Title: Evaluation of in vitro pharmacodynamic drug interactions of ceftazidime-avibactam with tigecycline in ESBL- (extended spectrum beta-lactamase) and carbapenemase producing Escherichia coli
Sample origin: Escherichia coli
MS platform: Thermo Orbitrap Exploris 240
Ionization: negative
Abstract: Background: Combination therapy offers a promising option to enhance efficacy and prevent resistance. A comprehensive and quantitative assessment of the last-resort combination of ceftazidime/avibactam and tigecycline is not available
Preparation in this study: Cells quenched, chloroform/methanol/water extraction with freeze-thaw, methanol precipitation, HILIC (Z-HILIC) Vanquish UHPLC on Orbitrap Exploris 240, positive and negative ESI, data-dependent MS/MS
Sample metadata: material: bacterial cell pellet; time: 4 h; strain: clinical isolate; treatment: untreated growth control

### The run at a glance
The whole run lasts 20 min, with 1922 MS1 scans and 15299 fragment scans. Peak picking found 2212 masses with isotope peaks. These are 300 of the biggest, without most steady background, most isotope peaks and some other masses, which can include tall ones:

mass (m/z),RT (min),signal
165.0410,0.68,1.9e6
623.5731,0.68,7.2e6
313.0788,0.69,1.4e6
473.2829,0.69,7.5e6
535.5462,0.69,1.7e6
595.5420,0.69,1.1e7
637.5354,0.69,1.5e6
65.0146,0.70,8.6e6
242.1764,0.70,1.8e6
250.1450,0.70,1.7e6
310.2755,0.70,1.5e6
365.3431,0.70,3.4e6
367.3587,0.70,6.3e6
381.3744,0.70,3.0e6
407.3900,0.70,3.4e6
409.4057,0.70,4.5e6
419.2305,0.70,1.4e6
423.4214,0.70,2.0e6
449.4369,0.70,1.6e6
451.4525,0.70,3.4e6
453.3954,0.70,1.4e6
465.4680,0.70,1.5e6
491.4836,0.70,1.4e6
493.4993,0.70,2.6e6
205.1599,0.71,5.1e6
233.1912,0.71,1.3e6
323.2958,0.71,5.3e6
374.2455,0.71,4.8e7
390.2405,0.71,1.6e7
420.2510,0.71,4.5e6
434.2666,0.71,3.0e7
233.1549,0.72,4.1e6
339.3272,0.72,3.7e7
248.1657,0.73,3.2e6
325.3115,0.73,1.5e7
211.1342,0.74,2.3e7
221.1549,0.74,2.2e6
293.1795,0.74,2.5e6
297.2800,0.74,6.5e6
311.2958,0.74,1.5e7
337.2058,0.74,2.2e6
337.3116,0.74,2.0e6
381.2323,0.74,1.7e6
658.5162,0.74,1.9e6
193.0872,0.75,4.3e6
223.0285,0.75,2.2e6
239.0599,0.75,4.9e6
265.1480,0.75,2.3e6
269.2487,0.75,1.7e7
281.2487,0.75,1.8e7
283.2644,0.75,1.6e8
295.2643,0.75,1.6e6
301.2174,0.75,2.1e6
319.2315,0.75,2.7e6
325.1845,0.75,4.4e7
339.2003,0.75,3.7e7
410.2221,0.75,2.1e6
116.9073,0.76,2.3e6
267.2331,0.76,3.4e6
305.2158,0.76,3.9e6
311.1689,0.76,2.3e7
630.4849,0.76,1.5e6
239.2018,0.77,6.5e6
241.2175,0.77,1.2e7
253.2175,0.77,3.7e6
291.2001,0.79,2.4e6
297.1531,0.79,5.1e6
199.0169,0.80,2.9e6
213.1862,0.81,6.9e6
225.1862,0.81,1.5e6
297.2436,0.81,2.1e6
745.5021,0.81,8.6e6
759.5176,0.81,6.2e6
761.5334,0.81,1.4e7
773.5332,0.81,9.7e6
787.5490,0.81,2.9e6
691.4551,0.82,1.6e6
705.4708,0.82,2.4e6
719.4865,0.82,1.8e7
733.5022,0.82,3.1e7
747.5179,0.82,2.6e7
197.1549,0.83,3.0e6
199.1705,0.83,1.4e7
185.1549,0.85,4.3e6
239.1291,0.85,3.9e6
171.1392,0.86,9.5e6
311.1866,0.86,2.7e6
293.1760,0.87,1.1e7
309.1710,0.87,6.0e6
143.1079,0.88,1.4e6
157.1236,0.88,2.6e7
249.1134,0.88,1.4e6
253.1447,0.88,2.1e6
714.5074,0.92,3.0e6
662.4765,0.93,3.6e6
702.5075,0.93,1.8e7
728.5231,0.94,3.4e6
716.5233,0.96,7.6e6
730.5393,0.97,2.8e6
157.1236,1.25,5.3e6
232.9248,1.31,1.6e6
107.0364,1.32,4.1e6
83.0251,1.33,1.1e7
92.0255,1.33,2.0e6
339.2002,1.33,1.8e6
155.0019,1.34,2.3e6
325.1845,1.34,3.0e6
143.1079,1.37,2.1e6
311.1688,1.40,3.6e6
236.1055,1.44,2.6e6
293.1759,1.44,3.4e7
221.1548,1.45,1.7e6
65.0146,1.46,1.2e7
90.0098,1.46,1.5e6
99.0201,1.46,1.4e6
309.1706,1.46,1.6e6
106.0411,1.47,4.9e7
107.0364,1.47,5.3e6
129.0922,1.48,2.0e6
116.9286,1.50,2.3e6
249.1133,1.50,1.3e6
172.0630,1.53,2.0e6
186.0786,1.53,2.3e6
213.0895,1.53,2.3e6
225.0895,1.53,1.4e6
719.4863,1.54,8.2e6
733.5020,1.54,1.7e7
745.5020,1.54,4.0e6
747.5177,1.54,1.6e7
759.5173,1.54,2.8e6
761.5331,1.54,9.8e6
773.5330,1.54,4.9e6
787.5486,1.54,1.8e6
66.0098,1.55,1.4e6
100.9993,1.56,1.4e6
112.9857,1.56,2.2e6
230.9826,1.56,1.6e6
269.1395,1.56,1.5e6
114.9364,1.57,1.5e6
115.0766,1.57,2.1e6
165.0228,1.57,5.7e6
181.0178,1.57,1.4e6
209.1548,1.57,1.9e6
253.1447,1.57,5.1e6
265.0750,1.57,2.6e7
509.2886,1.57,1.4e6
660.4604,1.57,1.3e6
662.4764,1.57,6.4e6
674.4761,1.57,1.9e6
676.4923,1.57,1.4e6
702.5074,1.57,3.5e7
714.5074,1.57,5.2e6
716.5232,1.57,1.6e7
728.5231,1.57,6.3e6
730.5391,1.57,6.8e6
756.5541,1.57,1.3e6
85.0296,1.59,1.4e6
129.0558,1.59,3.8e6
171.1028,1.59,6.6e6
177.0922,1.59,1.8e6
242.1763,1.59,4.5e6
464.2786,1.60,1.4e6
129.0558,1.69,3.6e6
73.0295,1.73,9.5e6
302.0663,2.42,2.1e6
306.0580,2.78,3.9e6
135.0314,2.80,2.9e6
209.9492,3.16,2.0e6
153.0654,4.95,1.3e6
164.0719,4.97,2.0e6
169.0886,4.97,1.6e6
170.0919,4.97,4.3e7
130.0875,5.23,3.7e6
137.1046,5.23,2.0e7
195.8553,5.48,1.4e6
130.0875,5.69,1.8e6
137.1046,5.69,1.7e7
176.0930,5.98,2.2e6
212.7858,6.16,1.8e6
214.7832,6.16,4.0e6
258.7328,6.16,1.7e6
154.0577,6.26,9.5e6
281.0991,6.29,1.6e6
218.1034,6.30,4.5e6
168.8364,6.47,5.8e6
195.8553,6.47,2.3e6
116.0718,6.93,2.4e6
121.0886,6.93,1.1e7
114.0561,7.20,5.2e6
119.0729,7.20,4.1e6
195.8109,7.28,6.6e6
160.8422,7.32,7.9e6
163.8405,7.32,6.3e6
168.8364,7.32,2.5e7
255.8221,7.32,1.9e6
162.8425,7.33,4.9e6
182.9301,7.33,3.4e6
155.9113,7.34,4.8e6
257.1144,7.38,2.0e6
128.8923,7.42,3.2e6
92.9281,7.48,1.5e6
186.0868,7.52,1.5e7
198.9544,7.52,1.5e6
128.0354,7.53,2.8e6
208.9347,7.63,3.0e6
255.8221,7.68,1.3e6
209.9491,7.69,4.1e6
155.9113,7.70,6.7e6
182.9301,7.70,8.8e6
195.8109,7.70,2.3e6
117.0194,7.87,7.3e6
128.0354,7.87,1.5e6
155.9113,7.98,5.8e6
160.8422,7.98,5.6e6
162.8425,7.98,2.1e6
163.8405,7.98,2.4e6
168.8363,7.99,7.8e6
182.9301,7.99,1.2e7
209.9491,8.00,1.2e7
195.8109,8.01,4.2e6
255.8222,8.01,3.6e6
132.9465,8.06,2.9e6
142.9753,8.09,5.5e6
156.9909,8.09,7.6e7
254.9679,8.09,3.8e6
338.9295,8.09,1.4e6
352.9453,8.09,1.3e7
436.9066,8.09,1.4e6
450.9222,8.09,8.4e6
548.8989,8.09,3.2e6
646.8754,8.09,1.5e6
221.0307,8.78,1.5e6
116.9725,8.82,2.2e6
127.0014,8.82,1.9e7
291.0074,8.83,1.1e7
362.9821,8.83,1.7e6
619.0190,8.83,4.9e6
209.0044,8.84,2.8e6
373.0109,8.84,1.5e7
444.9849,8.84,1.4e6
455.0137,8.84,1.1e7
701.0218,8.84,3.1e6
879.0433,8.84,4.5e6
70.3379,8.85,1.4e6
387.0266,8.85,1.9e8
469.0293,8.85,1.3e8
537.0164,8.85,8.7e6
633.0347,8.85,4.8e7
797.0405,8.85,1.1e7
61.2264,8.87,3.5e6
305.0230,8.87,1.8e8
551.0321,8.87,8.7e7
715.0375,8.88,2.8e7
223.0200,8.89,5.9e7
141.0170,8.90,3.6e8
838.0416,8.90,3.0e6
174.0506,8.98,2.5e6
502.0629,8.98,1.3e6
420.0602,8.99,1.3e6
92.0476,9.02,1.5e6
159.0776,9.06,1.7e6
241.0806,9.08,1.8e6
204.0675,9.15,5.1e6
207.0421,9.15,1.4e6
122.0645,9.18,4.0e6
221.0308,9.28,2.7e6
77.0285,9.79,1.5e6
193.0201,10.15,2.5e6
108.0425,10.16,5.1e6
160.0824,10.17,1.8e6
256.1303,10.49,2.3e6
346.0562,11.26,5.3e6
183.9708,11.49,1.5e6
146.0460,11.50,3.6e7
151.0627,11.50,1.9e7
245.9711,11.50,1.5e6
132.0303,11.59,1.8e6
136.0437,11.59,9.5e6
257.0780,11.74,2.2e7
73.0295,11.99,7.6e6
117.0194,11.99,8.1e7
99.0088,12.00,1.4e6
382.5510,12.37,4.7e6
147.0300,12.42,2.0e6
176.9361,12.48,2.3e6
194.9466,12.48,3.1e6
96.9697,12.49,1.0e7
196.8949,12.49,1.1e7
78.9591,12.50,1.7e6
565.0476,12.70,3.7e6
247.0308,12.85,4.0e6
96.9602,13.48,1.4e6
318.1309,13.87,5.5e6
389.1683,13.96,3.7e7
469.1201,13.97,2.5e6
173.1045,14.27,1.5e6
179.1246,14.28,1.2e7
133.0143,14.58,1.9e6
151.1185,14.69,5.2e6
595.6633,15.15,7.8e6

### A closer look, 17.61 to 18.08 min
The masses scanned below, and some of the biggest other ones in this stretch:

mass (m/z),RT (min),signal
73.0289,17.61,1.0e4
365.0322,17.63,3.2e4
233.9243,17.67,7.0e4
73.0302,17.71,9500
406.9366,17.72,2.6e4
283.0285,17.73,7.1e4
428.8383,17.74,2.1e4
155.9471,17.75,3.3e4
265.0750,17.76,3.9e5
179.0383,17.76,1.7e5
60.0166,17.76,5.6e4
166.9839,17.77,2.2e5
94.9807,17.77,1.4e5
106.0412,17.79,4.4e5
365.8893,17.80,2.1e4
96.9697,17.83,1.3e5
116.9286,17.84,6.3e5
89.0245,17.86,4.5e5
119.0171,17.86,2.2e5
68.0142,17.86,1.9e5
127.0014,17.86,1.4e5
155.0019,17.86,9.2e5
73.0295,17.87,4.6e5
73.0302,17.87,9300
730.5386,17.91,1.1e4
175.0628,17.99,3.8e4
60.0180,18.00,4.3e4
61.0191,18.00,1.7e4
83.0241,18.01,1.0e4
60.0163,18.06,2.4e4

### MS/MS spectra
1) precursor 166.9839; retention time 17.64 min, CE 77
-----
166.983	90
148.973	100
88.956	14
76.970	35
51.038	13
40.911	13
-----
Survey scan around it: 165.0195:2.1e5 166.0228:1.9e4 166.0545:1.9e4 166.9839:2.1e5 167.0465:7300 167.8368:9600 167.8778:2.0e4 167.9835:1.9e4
Reads as inorganic or metal-containing ion. (p = 0.65)

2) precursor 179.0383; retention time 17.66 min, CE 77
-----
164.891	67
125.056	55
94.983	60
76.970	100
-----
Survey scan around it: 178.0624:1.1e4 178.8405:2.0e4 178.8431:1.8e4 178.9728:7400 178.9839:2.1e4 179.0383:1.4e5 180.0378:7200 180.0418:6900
Tentative composition C6H11O4S-. Much of the strong signal is not assigned to this ion.

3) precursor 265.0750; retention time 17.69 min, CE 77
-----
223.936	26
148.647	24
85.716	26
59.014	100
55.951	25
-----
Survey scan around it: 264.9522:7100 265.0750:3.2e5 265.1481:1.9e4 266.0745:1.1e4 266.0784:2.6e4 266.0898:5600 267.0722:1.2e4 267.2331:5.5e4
Tentative composition C10H17O6S-. Much of the strong signal is not assigned to this ion.

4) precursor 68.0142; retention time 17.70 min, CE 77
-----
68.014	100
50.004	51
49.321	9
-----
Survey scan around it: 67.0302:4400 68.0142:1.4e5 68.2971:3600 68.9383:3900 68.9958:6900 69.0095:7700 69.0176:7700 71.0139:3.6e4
Ion C3H2NO-, likely [M-H]- of C3H3NO; structure open. This scan alone may not settle the call. (p = 0.85).
Peak formulas, by exact mass:
- m/z 68.014 precursor
- m/z 50.004 C3N-

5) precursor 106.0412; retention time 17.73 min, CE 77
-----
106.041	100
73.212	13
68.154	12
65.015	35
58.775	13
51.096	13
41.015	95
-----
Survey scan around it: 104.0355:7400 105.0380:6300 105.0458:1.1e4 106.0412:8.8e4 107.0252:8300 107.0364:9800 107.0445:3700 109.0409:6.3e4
Ion C5H4N3-, likely [M-H]- of C5H5N3; structure open. (p = 0.89).
Peak formulas, by exact mass:
- m/z 106.041 precursor
- m/z 65.015 C3HN2-
Chance of each structure for C5H5N3 [M-H]-:
- 5-ethynyl-1H-imidazol-2-amine, C#Cc1cnc(N)[nH]1 (10%)
- CC(CC#N)=NC#N (in silico) (4%)
- none of these (86%)

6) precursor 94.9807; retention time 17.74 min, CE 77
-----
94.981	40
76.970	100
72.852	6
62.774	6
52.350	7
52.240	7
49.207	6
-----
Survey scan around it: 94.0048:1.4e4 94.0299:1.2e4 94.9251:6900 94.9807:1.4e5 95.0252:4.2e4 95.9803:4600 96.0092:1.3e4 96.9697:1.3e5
Ion CH3O3S-, likely [M-H]- of CH4O3S; structure open. This scan alone may not settle the call. (p = 0.74).
Peak formulas, by exact mass:
- m/z 94.981 precursor
- m/z 76.970 CHO2S-
Chance of each structure for CH4O3S [M-H]-:
- Methanesulfonic acid, CS(=O)(=O)O (29%)
- C=S(=O)(O)O (5%)
- none of these (66%)

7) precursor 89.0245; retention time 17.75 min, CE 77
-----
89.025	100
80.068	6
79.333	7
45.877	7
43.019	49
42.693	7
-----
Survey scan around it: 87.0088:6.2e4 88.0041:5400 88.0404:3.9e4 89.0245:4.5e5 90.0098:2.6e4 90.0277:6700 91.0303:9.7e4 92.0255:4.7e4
Ion formula C3H5O3-; adduct and structure open. This scan alone may not settle the call. (p = 0.98).
Peak formulas, by exact mass:
- m/z 89.025 precursor
- m/z 43.019 C2H3O-

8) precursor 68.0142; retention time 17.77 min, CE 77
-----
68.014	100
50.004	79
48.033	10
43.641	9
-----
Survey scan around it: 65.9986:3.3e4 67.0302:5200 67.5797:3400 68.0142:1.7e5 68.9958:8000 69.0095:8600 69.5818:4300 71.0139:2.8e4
Ion C3H2NO-, likely [M-H]- of C3H3NO; structure open. This scan alone may not settle the call. (p = 0.86).
Peak formulas, by exact mass:
- m/z 68.014 precursor
- m/z 50.004 C3N-

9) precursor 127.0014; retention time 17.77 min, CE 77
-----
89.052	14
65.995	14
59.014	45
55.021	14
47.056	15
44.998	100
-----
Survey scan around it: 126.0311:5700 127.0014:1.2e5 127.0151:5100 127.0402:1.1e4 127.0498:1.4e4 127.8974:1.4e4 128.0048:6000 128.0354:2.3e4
Reads as salt cluster ion (C3H4O4Na-). This scan alone may not settle the call. (p = 0.95)

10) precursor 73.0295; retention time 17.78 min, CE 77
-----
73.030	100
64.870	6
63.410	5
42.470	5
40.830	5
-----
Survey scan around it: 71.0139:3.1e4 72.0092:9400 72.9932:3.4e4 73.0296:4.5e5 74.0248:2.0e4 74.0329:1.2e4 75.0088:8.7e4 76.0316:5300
Ion formula C3H5O2-; adduct and structure open. This scan alone may not settle the call.

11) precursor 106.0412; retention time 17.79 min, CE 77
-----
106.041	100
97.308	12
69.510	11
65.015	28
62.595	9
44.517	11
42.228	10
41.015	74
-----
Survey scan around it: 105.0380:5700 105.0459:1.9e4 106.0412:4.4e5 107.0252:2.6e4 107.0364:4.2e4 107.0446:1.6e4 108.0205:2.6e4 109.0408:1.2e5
Ion C5H4N3-, likely [M-H]- of C5H5N3; structure open. (p = 0.89).
Peak formulas, by exact mass:
- m/z 106.041 precursor
- m/z 65.015 C3HN2-
Chance of each structure for C5H5N3 [M-H]-:
- 5-ethynyl-1H-imidazol-2-amine, C#Cc1cnc(N)[nH]1 (10%)
- CC(CC#N)=NC#N (in silico) (4%)
- none of these (86%)

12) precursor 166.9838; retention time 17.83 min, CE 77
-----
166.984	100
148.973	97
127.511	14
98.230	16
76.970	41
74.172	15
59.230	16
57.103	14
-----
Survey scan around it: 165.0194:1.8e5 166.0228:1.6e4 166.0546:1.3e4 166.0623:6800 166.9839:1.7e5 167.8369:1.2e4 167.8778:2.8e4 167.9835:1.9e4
Reads as inorganic or metal-containing ion. (p = 0.80)

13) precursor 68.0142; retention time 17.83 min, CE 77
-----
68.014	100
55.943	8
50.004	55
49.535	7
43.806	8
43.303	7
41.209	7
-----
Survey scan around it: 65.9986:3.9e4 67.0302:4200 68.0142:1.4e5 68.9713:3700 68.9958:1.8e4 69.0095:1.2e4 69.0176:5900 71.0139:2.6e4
Ion C3H2NO-, likely [M-H]- of C3H3NO; structure open. (p = 0.90).
Peak formulas, by exact mass:
- m/z 68.014 precursor
- m/z 50.004 C3N-

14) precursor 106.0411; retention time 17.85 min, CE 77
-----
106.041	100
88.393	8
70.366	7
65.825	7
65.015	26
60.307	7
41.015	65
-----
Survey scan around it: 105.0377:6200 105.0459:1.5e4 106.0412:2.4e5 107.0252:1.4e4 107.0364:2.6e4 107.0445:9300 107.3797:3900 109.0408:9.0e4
Ion C5H4N3-, likely [M-H]- of C5H5N3; structure open. (p = 0.89).
Peak formulas, by exact mass:
- m/z 106.041 precursor
- m/z 65.015 C3HN2-
Chance of each structure for C5H5N3 [M-H]-:
- 5-ethynyl-1H-imidazol-2-amine, C#Cc1cnc(N)[nH]1 (10%)
- CC(CC#N)=NC#N (in silico) (4%)
- none of these (86%)

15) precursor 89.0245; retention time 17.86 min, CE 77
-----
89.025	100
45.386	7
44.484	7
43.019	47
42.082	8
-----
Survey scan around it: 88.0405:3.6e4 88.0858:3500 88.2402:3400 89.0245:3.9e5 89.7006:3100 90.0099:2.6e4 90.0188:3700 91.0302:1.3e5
Ion formula C3H5O3-; adduct and structure open. This scan alone may not settle the call. (p = 0.98).
Peak formulas, by exact mass:
- m/z 89.025 precursor
- m/z 43.019 C2H3O-

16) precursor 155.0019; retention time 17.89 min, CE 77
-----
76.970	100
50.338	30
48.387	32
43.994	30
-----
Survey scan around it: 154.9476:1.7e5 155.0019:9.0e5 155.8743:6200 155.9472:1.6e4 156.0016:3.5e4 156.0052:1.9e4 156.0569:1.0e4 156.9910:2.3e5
Ion formula C3H7O5S-; adduct and structure open. This scan alone may not settle the call. (p = 0.93).
Peak formulas, by exact mass:
- m/z 76.970 CHO2S-
Chance of each structure for C3H8O5S [M-H]-:
- methyl 2,2-dihydroxyethanesulfonate, COS(=O)(=O)CC(O)O (12%)
- 2-hydroxypropan-2-yl hydrogen sulfate, CC(C)(O)OS(=O)(=O)O (4%)
- 2,3-dihydroxypropyl hydrogen sulfite, O=S(O)OCC(O)CO (3%)
- none of these (81%)

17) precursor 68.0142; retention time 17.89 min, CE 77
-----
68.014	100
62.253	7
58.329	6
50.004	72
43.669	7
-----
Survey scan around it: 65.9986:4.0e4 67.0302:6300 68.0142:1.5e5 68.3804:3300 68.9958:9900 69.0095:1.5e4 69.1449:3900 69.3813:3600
Ion C3H2NO-, likely [M-H]- of C3H3NO; structure open. This scan alone may not settle the call. (p = 0.85).
Peak formulas, by exact mass:
- m/z 68.014 precursor
- m/z 50.004 C3N-

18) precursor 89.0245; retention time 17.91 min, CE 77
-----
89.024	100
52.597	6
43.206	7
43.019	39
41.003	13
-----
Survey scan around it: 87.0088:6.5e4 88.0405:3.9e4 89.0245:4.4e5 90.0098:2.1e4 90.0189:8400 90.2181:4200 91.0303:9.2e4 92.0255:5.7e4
Ion formula C3H5O3-; adduct and structure open. (p = 1.00).
Peak formulas, by exact mass:
- m/z 89.024 precursor
- m/z 43.019 C2H3O-
- m/z 41.003 C2HO-

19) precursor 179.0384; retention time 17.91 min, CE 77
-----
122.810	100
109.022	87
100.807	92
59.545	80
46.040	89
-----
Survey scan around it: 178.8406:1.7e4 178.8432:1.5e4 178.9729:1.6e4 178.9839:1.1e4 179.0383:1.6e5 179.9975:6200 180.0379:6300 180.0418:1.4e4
Tentative composition C6H11O4S-. Another ion of the same compound would help confirm this. Much of the strong signal is not assigned to this ion.

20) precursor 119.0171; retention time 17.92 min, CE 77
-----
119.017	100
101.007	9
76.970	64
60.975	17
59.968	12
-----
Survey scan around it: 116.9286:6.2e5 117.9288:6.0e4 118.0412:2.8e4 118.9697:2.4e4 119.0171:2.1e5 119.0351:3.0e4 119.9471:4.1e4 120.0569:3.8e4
Tentative composition C4H7O2S-. (p = 0.51). Likely class: Sulfonyls.
Peak formulas, by exact mass:
- m/z 119.017 precursor
- m/z 101.007 C4H5OS-
- m/z 76.970 CHO2S-
- m/z 60.975 CHOS-

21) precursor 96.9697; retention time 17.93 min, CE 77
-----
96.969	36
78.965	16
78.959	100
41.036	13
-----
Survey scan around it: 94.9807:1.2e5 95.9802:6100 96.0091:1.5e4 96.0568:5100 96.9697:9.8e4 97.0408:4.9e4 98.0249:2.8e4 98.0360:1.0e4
Tentative composition CH2ClO3-. (p = 0.62).
Peak formulas, by exact mass:
- m/z 96.969 precursor
- m/z 78.959 CClO2-

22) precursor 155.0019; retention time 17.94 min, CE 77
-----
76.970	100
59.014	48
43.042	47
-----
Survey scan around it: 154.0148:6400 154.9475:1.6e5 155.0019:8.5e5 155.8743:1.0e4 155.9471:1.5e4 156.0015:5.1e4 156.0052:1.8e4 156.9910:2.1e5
Tentative composition C3H7O5S-. (p = 0.89).
Peak formulas, by exact mass:
- m/z 76.970 CHO2S-
- m/z 59.014 C2H3O2-
Chance of each structure for C3H8O5S [M-H]-:
- methyl 2,2-dihydroxyethanesulfonate, COS(=O)(=O)CC(O)O (14%)
- none of these (86%)

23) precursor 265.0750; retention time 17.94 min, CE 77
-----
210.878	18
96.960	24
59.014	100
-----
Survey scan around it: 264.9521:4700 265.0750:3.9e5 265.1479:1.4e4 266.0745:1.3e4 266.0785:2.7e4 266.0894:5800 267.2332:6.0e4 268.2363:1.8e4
Ion C10H17O6S-, likely [M-H]- of C10H18O6S; structure open. (p = 0.79).
Peak formulas, by exact mass:
- m/z 96.960 HO4S-
- m/z 59.014 C2H3O2-

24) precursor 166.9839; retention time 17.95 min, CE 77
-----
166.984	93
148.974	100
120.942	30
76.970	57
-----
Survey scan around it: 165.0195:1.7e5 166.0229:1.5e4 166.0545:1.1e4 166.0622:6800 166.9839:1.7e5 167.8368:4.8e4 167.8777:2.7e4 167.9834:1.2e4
Reads as inorganic or metal-containing ion. (p = 0.80)

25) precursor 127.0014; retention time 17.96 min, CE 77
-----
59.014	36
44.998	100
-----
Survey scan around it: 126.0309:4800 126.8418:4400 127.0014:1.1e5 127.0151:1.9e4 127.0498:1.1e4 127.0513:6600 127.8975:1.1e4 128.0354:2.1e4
Reads as salt cluster ion (C3H4O4Na-). (p = 0.97)

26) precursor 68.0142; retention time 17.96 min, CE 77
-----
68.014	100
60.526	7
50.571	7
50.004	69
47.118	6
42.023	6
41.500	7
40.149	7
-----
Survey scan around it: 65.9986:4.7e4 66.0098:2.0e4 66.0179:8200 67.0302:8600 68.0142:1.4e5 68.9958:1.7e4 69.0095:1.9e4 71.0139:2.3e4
Ion C3H2NO-, likely [M-H]- of C3H3NO; structure open. This scan alone may not settle the call. (p = 0.85).
Peak formulas, by exact mass:
- m/z 68.014 precursor
- m/z 50.004 C3N-

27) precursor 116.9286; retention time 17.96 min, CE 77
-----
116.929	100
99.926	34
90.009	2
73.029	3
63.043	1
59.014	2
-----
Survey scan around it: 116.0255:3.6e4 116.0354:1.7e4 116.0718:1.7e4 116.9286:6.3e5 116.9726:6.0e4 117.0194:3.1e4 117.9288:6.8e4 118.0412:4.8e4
Formula: undetermined. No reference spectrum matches.

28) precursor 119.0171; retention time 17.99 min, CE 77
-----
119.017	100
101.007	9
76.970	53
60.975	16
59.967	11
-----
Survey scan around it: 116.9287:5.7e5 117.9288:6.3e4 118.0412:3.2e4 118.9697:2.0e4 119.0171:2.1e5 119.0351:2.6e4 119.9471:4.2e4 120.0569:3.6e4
Tentative composition C4H7O2S-. (p = 0.51). Likely class: Sulfonyls.
Peak formulas, by exact mass:
- m/z 119.017 precursor
- m/z 101.007 C4H5OS-
- m/z 76.970 CHO2S-
- m/z 60.975 CHOS-

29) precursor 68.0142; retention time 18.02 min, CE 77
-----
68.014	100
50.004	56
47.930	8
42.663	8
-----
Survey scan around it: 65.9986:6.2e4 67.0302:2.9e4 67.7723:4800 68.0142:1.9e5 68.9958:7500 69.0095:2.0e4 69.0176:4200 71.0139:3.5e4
Ion C3H2NO-, likely [M-H]- of C3H3NO; structure open. This scan alone may not settle the call. (p = 0.83).
Peak formulas, by exact mass:
- m/z 68.014 precursor
- m/z 50.004 C3N-

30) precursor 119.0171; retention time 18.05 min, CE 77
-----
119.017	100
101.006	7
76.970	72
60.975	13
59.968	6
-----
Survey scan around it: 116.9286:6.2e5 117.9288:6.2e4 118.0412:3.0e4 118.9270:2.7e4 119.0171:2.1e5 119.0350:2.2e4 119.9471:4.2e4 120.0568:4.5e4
Tentative composition C4H7O2S-. (p = 0.51). Likely class: Sulfonyls.
Peak formulas, by exact mass:
- m/z 119.017 precursor
- m/z 101.006 C4H5OS-
- m/z 76.970 CHO2S-
- m/z 60.975 CHOS-

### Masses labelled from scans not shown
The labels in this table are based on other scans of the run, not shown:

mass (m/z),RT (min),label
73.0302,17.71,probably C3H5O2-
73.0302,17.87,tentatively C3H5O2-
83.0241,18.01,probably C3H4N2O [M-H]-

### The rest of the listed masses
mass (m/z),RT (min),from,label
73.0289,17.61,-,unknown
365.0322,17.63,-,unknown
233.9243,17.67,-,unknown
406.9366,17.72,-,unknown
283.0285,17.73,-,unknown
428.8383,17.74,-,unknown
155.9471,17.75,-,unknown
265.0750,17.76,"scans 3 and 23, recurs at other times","probably C10H18O6S [M-H]- (perhaps background, or a peak's tail)"
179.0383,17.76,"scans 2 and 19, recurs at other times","tentatively C6H11O4S- (the spectrum may be mixed) (perhaps background, or a peak's tail)"
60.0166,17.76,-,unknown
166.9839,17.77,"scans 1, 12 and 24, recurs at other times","probably an inorganic or metal-containing ion (perhaps background, or a peak's tail)"
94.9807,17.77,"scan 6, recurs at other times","probably CH4O3S [M-H]- (perhaps background, or a peak's tail)"
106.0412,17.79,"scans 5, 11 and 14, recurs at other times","probably C5H5N3 [M-H]- (perhaps background, or a peak's tail)"
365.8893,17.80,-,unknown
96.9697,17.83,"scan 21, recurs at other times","tentatively CH2ClO3- (perhaps background, or a peak's tail)"
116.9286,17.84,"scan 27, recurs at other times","unknown (perhaps background, or a peak's tail)"
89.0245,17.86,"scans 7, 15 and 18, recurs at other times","probably C3H5O3- (perhaps background, or a peak's tail)"
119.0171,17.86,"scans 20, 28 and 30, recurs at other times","tentatively C4H7O2S- (perhaps background, or a peak's tail)"
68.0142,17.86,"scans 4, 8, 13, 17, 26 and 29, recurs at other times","probably C3H3NO [M-H]- (perhaps background, or a peak's tail)"
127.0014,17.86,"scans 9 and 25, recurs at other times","probably a salt cluster ion (perhaps background, or a peak's tail)"
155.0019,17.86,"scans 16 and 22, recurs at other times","probably C3H7O5S- (perhaps background, or a peak's tail)"
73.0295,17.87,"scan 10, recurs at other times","probably C3H5O2- (perhaps background, or a peak's tail)"
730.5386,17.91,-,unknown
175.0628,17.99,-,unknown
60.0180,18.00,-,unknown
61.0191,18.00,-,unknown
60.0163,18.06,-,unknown